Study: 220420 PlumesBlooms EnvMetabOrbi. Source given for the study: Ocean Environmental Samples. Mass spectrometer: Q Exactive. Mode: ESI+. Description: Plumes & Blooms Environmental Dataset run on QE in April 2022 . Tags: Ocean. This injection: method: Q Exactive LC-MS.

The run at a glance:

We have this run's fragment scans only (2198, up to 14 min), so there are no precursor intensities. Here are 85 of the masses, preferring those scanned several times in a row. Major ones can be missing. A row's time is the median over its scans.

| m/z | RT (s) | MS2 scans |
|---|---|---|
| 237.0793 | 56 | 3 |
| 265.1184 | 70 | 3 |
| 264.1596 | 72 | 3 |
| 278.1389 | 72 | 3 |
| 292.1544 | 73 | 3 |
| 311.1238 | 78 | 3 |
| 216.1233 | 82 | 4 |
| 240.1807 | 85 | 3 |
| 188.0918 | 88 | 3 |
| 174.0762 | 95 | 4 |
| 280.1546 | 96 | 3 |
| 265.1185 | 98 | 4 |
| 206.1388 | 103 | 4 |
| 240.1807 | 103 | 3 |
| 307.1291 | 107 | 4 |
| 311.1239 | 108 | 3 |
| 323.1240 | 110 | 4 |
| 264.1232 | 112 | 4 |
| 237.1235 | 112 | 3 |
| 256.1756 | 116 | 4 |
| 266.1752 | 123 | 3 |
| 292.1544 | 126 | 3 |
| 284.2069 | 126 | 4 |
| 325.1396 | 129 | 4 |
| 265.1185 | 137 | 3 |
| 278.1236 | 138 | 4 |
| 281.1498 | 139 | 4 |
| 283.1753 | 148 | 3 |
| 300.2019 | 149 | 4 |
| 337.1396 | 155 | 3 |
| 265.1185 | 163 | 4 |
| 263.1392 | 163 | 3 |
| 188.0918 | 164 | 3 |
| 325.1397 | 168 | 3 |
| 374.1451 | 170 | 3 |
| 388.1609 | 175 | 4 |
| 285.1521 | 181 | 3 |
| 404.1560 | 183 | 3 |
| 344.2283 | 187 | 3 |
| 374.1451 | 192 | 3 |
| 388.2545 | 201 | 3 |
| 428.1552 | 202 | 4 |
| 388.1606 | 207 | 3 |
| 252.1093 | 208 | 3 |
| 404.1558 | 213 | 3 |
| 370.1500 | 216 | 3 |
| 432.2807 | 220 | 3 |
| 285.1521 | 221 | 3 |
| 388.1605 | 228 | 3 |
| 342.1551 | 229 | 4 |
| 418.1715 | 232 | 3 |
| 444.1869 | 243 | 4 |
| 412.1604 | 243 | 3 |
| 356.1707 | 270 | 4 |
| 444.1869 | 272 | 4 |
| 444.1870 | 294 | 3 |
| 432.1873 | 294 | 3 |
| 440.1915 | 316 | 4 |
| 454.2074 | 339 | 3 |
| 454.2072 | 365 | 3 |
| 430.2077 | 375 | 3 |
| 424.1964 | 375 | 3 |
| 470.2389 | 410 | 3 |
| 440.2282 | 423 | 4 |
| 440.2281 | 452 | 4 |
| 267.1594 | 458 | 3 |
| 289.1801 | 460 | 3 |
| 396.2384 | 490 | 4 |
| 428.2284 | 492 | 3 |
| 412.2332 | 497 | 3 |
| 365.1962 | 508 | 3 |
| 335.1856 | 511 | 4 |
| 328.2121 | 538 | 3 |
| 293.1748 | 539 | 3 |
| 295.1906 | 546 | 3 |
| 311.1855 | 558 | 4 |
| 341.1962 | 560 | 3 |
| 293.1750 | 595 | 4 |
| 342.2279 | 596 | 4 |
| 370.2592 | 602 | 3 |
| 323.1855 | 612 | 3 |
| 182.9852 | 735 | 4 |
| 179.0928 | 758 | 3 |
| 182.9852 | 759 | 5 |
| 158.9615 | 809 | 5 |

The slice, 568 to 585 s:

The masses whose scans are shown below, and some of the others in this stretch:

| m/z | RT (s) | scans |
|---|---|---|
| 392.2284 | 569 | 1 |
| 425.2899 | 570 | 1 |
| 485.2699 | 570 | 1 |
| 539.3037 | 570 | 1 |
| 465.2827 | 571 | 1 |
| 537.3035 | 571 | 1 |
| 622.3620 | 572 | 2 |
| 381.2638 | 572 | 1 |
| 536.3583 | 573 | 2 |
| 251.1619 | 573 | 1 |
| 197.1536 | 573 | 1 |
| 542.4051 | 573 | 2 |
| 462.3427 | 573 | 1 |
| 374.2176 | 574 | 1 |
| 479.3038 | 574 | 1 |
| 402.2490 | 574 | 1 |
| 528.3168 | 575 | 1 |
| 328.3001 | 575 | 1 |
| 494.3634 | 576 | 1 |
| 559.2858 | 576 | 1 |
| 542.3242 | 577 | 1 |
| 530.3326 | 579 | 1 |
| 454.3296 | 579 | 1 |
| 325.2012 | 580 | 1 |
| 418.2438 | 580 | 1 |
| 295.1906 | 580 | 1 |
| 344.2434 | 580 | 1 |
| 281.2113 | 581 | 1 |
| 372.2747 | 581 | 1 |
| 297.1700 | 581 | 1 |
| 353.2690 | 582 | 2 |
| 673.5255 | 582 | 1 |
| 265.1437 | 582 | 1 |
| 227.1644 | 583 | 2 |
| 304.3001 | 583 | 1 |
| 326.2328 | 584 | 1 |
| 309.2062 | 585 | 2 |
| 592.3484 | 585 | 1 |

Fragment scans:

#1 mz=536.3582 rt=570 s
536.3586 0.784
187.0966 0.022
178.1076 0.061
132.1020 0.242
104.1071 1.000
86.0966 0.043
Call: The ion is C30H50NO7+. A better scan would help confirm this.
Assigned peaks: 86.0966: C5H12N+; 104.1071: C5H14NO+; 132.1020: C6H14NO2+; 178.1076: C7H16NO4+; 536.3586: C30H50NO7+ precursor

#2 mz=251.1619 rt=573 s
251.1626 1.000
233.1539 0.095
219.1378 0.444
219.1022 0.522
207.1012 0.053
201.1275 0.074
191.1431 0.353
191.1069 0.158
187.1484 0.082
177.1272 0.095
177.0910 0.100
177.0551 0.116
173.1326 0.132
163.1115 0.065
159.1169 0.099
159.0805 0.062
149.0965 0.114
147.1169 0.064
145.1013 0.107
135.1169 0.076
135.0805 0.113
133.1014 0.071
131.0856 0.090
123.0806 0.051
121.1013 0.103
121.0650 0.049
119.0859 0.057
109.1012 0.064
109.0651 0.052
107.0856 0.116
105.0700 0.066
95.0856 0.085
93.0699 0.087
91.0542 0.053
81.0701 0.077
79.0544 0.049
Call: Likely formula C13H24O3 ([M+Na]+, ion C13H24NaO3+). Another ion of the same compound would help confirm this.
Assigned peaks: 79.0544: C6H7+; 81.0701: C6H9+ (C7H15NaO3 lost); 91.0542: C7H7+; 93.0699: C7H9+; 95.0856: C7H11+ (C6H13NaO3 lost); 105.0700: C8H9+; 107.0856: C8H11+; 109.0651: C7H9O+; 109.1012: C8H13+ (C5H11NaO3 lost); 119.0859: C9H11+; 121.0650: C8H9O+; 121.1013: C9H13+; 123.0806: C8H11O+; 131.0856: C10H11+; 135.0805: C9H11O+; 135.1169: C10H15+; 147.1169: C11H15+; 149.0965: C10H13O+; 159.1169: C12H15+; 163.1115: C11H15O+; 173.1326: C13H17+; 177.1272: C12H17O+; 191.1431: C13H19O+; 251.1626: C13H24NaO3+ precursor

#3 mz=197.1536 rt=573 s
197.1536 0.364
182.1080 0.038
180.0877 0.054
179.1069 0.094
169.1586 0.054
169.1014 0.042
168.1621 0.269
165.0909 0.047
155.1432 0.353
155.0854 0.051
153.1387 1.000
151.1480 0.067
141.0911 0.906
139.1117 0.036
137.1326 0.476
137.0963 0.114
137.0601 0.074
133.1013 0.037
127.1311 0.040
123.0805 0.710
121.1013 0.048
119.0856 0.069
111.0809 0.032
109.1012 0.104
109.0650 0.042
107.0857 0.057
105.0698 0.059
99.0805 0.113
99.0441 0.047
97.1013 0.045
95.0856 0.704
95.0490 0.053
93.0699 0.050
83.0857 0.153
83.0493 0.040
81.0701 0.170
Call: The ion is C12H21O2+.
Assigned peaks: 81.0701: C6H9+ (C6H12O2 lost); 83.0857: C6H11+ (C6H10O2 lost); 93.0699: C7H9+ (C5H12O2 lost); 95.0490: C6H7O+ (C6H14O lost); 95.0856: C7H11+ (C5H10O2 lost); 97.1013: C7H13+ (C5H8O2 lost); 99.0441: C5H7O2+ (C7H14 lost); 99.0805: C6H11O+ (C6H10O lost); 105.0698: C8H9+; 107.0857: C8H11+ (C4H10O2 lost); 109.0650: C7H9O+ (C5H12O lost); 109.1012: C8H13+ (C4H8O2 lost); 119.0856: C9H11+; 121.1013: C9H13+ (C3H8O2 lost); 123.0805: C8H11O+ (C4H10O lost); 137.0963: C9H13O+ (C3H8O lost); 137.1326: C10H17+ (C2H4O2 lost); 141.0911: C8H13O2+ (C4H8 lost); 151.1480: C11H19+ (CH2O2 lost); 155.1432: C10H19O+ (C2H2O lost); 169.1586: C11H21O+ (CO lost); 197.1536: C12H21O2+ precursor

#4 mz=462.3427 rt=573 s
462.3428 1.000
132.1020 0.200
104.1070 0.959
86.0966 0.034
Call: Tentatively LDGCC 14:0, CCCCCCCCCCCCCC(=O)OCC(O)COC(OCC[N+](C)(C)C)C(=O)[O-] or a related isomer (C24H47NO7, [M+H]+).
Assigned peaks: 104.1070: C5H14NO+; 132.1020: C6H14NO2+; 462.3428: C24H48NO7+ precursor

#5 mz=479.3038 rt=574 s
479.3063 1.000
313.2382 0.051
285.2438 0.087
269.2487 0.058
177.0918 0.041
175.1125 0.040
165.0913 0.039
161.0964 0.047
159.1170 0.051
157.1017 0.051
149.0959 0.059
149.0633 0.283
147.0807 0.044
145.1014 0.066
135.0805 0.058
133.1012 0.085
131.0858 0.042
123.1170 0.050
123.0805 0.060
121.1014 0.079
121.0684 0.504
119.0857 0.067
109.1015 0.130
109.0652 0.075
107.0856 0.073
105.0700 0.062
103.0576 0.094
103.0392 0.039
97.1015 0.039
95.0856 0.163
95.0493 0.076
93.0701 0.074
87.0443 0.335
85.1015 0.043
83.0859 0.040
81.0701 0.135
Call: Formula candidates: C24H47O7S+, score 0.80. The first would be C24H46O7S as [M+H]+. Assuming C24H47O7S+: assigned ions: 313.2382 C18H33O4+, 269.2487 C17H33O2+, 177.0918 C11H13O2+, 175.1125 C12H15O+, 165.0913 C10H13O2+, 161.0964 C11H13O+, 159.1170 C12H15+, 157.1017 C12H13+, 149.0959 C10H13O+, 149.0633 C6H13O2S+, 147.0807 C10H11O+, 135.0805 C9H11O+, 131.0858 C10H11+, 123.1170 C9H15+, 123.0805 C8H11O+, 121.1014 C9H13+, 121.0684 C5H13OS+, 119.0857 C9H11+, 109.1015 C8H13+, 109.0652 C7H9O+, 107.0856 C8H11+, 105.0700 C8H9+, 103.0576 C5H11S+, 103.0392 C4H7O3+, 97.1015 C7H13+, 95.0856 C7H11+, 95.0493 C6H7O+, 93.0701 C7H9+, 87.0443 C4H7O2+, 85.1015 C6H13+, 83.0859 C6H11+, 81.0701 C6H9+.

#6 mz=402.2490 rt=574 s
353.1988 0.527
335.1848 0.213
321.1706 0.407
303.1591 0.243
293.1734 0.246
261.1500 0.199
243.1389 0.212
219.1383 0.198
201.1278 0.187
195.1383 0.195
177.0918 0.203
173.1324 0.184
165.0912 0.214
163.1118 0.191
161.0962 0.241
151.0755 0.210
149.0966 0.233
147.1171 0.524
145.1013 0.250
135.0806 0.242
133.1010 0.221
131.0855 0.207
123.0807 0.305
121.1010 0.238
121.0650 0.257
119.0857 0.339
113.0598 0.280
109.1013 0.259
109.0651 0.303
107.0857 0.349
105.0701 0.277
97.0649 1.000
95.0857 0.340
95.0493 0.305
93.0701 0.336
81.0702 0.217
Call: Ion formula probably C20H36NO7+. This spectrum alone may not be enough to confirm it.
Assigned peaks: 81.0702: C6H9+; 93.0701: C7H9+; 95.0493: C6H7O+; 95.0857: C7H11+; 97.0649: C6H9O+; 105.0701: C8H9+; 107.0857: C8H11+; 109.0651: C7H9O+; 109.1013: C8H13+; 113.0598: C6H9O2+; 119.0857: C9H11+; 121.0650: C8H9O+; 121.1010: C9H13+; 123.0807: C8H11O+; 131.0855: C10H11+; 135.0806: C9H11O+; 147.1171: C11H15+; 149.0966: C10H13O+; 151.0755: C9H11O2+; 161.0962: C11H13O+; 163.1118: C11H15O+; 165.0912: C10H13O2+; 173.1324: C13H17+; 177.0918: C11H13O2+; 195.1383: C12H19O2+; 201.1278: C14H17O+; 219.1383: C14H19O2+; 303.1591: C18H23O4+; 321.1706: C18H25O5+; 335.1848: C19H27O5+

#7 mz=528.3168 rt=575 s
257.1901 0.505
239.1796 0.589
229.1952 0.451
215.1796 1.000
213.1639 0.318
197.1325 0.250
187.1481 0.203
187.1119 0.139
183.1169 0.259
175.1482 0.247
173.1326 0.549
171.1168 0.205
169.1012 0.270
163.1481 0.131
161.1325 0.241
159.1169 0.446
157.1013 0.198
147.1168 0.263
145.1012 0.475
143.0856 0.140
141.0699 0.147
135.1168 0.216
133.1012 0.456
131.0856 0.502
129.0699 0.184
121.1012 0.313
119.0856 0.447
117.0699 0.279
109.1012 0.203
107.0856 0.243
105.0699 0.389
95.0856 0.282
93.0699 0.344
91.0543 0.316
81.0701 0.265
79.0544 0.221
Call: Ion formula probably C27H46NO9+.
Assigned peaks: 79.0544: C6H7+; 81.0701: C6H9+; 91.0543: C7H7+; 93.0699: C7H9+; 95.0856: C7H11+; 105.0699: C8H9+; 107.0856: C8H11+; 109.1012: C8H13+; 117.0699: C9H9+; 119.0856: C9H11+; 121.1012: C9H13+; 129.0699: C10H9+; 131.0856: C10H11+; 135.1168: C10H15+; 141.0699: C11H9+; 143.0856: C11H11+; 147.1168: C11H15+; 157.1013: C12H13+; 159.1169: C12H15+; 161.1325: C12H17+; 163.1481: C12H19+; 169.1012: C13H13+; 171.1168: C13H15+; 173.1326: C13H17+; 175.1482: C13H19+; 183.1169: C14H15+; 187.1119: C13H15O+; 187.1481: C14H19+; 197.1325: C15H17+; 213.1639: C16H21+; 215.1796: C16H23+; 229.1952: C17H25+; 239.1796: C18H23+; 257.1901: C18H25O+

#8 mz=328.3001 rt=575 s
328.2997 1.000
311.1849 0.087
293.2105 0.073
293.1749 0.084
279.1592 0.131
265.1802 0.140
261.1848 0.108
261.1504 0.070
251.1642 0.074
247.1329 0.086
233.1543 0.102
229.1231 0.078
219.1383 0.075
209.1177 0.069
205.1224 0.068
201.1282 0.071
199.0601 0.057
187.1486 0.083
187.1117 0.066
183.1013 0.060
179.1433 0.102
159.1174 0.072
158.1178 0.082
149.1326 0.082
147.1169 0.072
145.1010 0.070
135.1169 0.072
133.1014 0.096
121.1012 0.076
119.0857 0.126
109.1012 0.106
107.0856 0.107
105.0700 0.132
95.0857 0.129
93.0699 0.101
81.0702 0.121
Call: The ion is C23H38N+. A better scan would help confirm this.

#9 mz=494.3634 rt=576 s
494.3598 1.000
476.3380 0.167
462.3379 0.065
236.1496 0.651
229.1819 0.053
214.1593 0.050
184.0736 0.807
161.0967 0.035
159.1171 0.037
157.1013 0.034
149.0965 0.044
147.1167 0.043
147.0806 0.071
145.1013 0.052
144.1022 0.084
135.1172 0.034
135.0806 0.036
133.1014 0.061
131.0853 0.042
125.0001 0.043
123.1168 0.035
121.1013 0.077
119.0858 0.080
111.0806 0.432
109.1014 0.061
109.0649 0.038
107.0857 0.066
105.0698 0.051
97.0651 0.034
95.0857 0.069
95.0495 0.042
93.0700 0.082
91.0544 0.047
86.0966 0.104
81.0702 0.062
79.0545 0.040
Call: Low-mass fragments fit 149.0965 C10H13O+, 147.1167 C11H15+, 144.1022 C7H14NO2+, 131.0853 C10H11+, 121.1013 C9H13+, 119.0858 C9H11+, 111.0806 C7H11O+, 109.1014 C8H13+, 107.0857 C8H11+, 105.0698 C8H9+, 95.0857 C7H11+, 95.0495 C6H7O+, 93.0700 C7H9+, 91.0544 C7H7+, 86.0966 C5H12N+, 81.0702 C6H9+.

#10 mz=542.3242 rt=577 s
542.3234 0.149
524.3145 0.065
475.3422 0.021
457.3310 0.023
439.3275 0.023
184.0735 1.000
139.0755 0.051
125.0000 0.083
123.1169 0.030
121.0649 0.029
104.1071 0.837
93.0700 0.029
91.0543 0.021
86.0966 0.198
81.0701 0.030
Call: LPC 20:5, C28H48NO7P, [M+H]+; lysophosphatidylcholine by its class-specific fragments.
Assigned peaks: 86.0966: C5H12N+; 104.1071: C5H14NO+; 125.0000: C2H6O4P+; 139.0755: C8H11O2+; 184.0735: C5H15NO4P+; 524.3145: C28H47NO6P+ (H2O lost); 542.3234: C28H49NO7P+ precursor

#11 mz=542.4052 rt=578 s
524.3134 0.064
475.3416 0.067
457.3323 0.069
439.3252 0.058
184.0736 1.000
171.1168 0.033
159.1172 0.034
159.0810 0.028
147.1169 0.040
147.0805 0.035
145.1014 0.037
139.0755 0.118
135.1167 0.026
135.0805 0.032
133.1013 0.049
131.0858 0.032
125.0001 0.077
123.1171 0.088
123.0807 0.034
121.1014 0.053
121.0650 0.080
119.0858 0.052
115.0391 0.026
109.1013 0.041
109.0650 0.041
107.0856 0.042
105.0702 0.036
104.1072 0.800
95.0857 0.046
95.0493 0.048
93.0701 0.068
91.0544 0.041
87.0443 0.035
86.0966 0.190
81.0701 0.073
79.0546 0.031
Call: Low-mass fragments fit 139.0755 C8H11O2+, 123.1171 C9H15+, 121.1014 C9H13+, 121.0650 C8H9O+, 119.0858 C9H11+, 104.1072 C5H14NO+, 93.0701 C7H9+, 86.0966 C5H12N+, 81.0701 C6H9+. Commonly read as 104.1072 (choline), though other structures fit.

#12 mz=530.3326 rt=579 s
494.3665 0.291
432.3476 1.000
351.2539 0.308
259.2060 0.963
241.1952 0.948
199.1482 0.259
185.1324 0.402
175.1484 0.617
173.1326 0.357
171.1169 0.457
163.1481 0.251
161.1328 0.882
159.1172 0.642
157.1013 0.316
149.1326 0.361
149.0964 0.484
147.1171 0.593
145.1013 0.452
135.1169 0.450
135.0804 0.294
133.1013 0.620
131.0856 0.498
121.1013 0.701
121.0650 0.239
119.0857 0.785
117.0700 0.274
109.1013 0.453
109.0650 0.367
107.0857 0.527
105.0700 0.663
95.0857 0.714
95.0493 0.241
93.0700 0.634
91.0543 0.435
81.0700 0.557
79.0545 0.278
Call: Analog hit: a known compound | C=C1C(OC2OC(CO)C(O)C(O)C2O)CC2C(C)(C)C(O)CCC2(C)C1CCC(C)=CCO | [M+NH4]+ | delta +27.9949 | +CO. Ion C27H48NO9+, neutral C27H44O9. The link is tentative.
Assigned peaks: 79.0545: C6H7+; 81.0700: C6H9+; 91.0543: C7H7+; 93.0700: C7H9+; 95.0493: C6H7O+; 95.0857: C7H11+; 105.0700: C8H9+; 107.0857: C8H11+; 109.0650: C7H9O+; 109.1013: C8H13+; 117.0700: C9H9+; 119.0857: C9H11+; 121.0650: C8H9O+; 121.1013: C9H13+; 131.0856: C10H11+; 135.0804: C9H11O+; 135.1169: C10H15+; 147.1171: C11H15+; 149.0964: C10H13O+; 149.1326: C11H17+; 157.1013: C12H13+; 159.1172: C12H15+; 161.1328: C12H17+; 163.1481: C12H19+; 171.1169: C13H15+; 173.1326: C13H17+; 175.1484: C13H19+; 185.1324: C14H17+; 199.1482: C15H19+; 241.1952: C18H25+

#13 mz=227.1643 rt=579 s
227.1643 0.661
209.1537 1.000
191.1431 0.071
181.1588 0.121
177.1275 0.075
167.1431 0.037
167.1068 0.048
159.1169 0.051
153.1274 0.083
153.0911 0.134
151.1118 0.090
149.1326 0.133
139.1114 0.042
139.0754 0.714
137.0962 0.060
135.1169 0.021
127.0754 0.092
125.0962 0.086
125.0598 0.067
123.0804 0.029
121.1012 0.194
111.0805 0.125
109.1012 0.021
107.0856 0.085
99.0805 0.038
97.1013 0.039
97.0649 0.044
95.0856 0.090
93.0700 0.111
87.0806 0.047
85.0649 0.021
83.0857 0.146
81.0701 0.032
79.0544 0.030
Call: The ion is C13H23O3+.
Assigned peaks: 83.0857: C6H11+ (C7H12O3 lost); 87.0806: C5H11O+ (C8H12O2 lost); 93.0700: C7H9+ (C6H14O3 lost); 95.0856: C7H11+ (C6H12O3 lost); 97.0649: C6H9O+ (C7H14O2 lost); 107.0856: C8H11+ (C5H12O3 lost); 111.0805: C7H11O+ (C6H12O2 lost); 121.1012: C9H13+ (C4H10O3 lost); 125.0598: C7H9O2+ (C6H14O lost); 125.0962: C8H13O+ (C5H10O2 lost); 127.0754: C7H11O2+ (C6H12O lost); 137.0962: C9H13O+ (C4H10O2 lost); 139.0754: C8H11O2+ (C5H12O lost); 139.1114: C9H15O+ (C4H8O2 lost); 149.1326: C11H17+ (C2H6O3 lost); 151.1118: C10H15O+ (C3H8O2 lost); 153.0911: C9H13O2+ (C4H10O lost); 153.1274: C10H17O+ (C3H6O2 lost); 159.1169: C12H15+; 167.1068: C10H15O2+ (C3H8O lost); 177.1275: C12H17O+; 181.1588: C12H21O+ (CH2O2 lost); 191.1431: C13H19O+ (2 H2O lost); 209.1537: C13H21O2+ (H2O lost); 227.1643: C13H23O3+ precursor

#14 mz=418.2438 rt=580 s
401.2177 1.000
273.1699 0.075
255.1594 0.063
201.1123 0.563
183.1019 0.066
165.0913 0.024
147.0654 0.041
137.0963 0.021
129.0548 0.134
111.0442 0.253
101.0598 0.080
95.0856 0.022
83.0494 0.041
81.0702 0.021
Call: The ion is C20H36NO8+. Class: Carboxylic acids and derivatives.
Assigned peaks: 83.0494: C5H7O+; 101.0598: C5H9O2+; 111.0442: C6H7O2+; 129.0548: C6H9O3+; 147.0654: C6H11O4+; 183.1019: C10H15O3+; 201.1123: C10H17O4+; 255.1594: C14H23O4+ (C6H13NO4 lost); 273.1699: C14H25O5+ (C6H11NO3 lost); 401.2177: C20H33O8+ (NH3 lost)

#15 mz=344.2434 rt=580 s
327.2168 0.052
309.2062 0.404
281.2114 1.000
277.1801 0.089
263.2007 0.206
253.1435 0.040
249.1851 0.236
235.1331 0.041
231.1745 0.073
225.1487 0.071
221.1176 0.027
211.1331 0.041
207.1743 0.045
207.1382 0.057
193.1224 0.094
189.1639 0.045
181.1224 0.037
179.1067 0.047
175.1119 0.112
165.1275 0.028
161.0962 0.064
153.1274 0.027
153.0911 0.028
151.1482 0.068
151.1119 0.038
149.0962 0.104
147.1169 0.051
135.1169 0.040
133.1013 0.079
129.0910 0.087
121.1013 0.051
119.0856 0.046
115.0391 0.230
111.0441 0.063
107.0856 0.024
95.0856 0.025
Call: The ion is C18H34NO5+.
Assigned peaks: 111.0441: C6H7O2+; 115.0391: C5H7O3+; 119.0856: C9H11+; 121.1013: C9H13+; 129.0910: C7H13O2+; 135.1169: C10H15+; 147.1169: C11H15+; 149.0962: C10H13O+; 151.1482: C11H19+ (C7H15NO5 lost); 161.0962: C11H13O+; 175.1119: C12H15O+; 179.1067: C11H15O2+; 189.1639: C14H21+; 207.1743: C14H23O+ (C4H11NO4 lost); 211.1331: C12H19O3+ (C6H15NO2 lost); 225.1487: C13H21O3+ (C5H13NO2 lost); 231.1745: C16H23O+; 249.1851: C16H25O2+; 263.2007: C17H27O2+; 277.1801: C17H25O3+; 281.2114: C17H29O3+ (CH5NO2 lost); 309.2062: C18H29O4+ (H2O + NH3 lost); 327.2168: C18H31O5+ (NH3 lost)

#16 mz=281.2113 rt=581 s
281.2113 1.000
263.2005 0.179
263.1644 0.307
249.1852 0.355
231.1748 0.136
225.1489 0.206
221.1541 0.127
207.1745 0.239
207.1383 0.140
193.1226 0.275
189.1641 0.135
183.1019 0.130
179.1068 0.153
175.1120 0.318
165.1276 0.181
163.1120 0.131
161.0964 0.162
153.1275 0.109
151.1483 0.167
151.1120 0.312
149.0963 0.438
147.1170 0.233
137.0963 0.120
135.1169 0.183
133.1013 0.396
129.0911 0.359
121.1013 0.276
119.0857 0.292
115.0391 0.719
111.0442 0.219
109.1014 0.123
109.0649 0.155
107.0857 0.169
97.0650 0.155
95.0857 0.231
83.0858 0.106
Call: The ion is C17H29O3+.
Assigned peaks: 83.0858: C6H11+ (C11H18O3 lost); 95.0857: C7H11+ (C10H18O3 lost); 97.0650: C6H9O+ (C11H20O2 lost); 107.0857: C8H11+ (C9H18O3 lost); 109.0649: C7H9O+ (C10H20O2 lost); 109.1014: C8H13+ (C9H16O3 lost); 111.0442: C6H7O2+ (C11H22O lost); 115.0391: C5H7O3+ (C12H22 lost); 119.0857: C9H11+ (C8H18O3 lost); 121.1013: C9H13+ (C8H16O3 lost); 129.0911: C7H13O2+ (C10H16O lost); 135.1169: C10H15+ (C7H14O3 lost); 137.0963: C9H13O+ (C8H16O2 lost); 147.1170: C11H15+ (C6H14O3 lost); 149.0963: C10H13O+ (C7H16O2 lost); 151.1120: C10H15O+ (C7H14O2 lost); 151.1483: C11H19+ (C6H10O3 lost); 153.1275: C10H17O+ (C7H12O2 lost); 163.1120: C11H15O+ (C6H14O2 lost); 165.1276: C11H17O+ (C6H12O2 lost); 179.1068: C11H15O2+ (C6H14O lost); 183.1019: C10H15O3+ (C7H14 lost); 189.1641: C14H21+ (C3H8O3 lost); 193.1226: C12H17O2+ (C5H12O lost); 207.1383: C13H19O2+ (C4H10O lost); 207.1745: C14H23O+ (C3H6O2 lost); 221.1541: C14H21O2+ (C3H8O lost); 225.1489: C13H21O3+ (C4H8 lost); 231.1748: C16H23O+; 249.1852: C16H25O2+ (CH4O lost); 263.2005: C17H27O2+ (H2O lost); 281.2113: C17H29O3+ precursor

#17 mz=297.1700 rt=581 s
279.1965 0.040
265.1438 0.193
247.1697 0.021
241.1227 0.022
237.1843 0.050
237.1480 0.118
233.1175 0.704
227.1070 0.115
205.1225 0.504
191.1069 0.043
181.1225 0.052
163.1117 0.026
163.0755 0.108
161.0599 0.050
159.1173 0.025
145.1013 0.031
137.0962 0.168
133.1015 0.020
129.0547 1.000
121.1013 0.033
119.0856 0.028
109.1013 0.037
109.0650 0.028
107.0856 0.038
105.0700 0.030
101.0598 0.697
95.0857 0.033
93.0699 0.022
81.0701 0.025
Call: Likely formula C16H24O5 ([M+H]+, ion C16H25O5+).
Assigned peaks: 101.0598: C5H9O2+ (C11H16O3 lost); 129.0547: C6H9O3+ (C10H16O2 lost); 137.0962: C9H13O+ (C7H12O4 lost); 161.0599: C10H9O2+; 163.0755: C10H11O2+ (C6H14O3 lost); 181.1225: C11H17O2+ (C5H8O3 lost); 191.1069: C12H15O2+ (C4H10O3 lost); 205.1225: C13H17O2+ (C3H8O3 lost); 227.1070: C15H15O2+; 233.1175: C14H17O3+; 237.1480: C14H21O3+ (C2H4O2 lost); 265.1438: C15H21O4+ (CH4O lost)

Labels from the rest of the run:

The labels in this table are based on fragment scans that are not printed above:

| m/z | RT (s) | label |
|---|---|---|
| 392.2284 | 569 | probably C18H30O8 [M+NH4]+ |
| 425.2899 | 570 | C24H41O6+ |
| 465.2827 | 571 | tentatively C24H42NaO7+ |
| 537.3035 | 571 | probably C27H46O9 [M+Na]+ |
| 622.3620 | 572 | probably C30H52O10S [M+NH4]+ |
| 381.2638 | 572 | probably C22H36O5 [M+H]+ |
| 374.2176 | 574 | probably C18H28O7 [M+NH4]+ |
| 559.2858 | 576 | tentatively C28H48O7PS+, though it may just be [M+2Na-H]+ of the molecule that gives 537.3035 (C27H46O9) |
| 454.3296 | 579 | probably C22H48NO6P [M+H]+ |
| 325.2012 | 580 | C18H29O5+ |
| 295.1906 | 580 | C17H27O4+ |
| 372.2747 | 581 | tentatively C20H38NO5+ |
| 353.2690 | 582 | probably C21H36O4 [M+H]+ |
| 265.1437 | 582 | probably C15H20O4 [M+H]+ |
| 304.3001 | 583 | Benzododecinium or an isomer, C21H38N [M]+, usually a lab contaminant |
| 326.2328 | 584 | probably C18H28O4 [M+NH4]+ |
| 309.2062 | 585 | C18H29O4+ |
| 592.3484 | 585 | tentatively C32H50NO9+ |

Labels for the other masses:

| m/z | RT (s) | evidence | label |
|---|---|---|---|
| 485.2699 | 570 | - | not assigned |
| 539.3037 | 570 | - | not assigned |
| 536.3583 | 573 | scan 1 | probably C30H50NO7+ |
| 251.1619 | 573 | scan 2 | probably C13H24O3 [M+Na]+ |
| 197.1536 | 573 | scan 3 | C12H21O2+ |
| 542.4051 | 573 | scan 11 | not assigned |
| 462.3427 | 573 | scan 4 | tentatively LDGCC 14:0 or an isomer, C24H47NO7 [M+H]+ |
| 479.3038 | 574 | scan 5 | not assigned |
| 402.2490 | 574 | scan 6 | tentatively C20H36NO7+ |
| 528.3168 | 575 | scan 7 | tentatively C27H46NO9+ |
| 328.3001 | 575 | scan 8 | probably C23H38N+ |
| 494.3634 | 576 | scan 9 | not assigned |
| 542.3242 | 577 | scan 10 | LPC 20:5, C28H48NO7P [M+H]+ |
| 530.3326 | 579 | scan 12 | probably C27H44O9 [M+NH4]+ |
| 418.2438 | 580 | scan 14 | C20H36NO8+ |
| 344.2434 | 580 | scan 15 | C18H34NO5+ |
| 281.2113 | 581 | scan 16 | C17H29O3+ |
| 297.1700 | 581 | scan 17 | probably C16H24O5 [M+H]+ |
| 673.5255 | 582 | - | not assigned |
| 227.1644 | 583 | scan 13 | C13H23O3+ |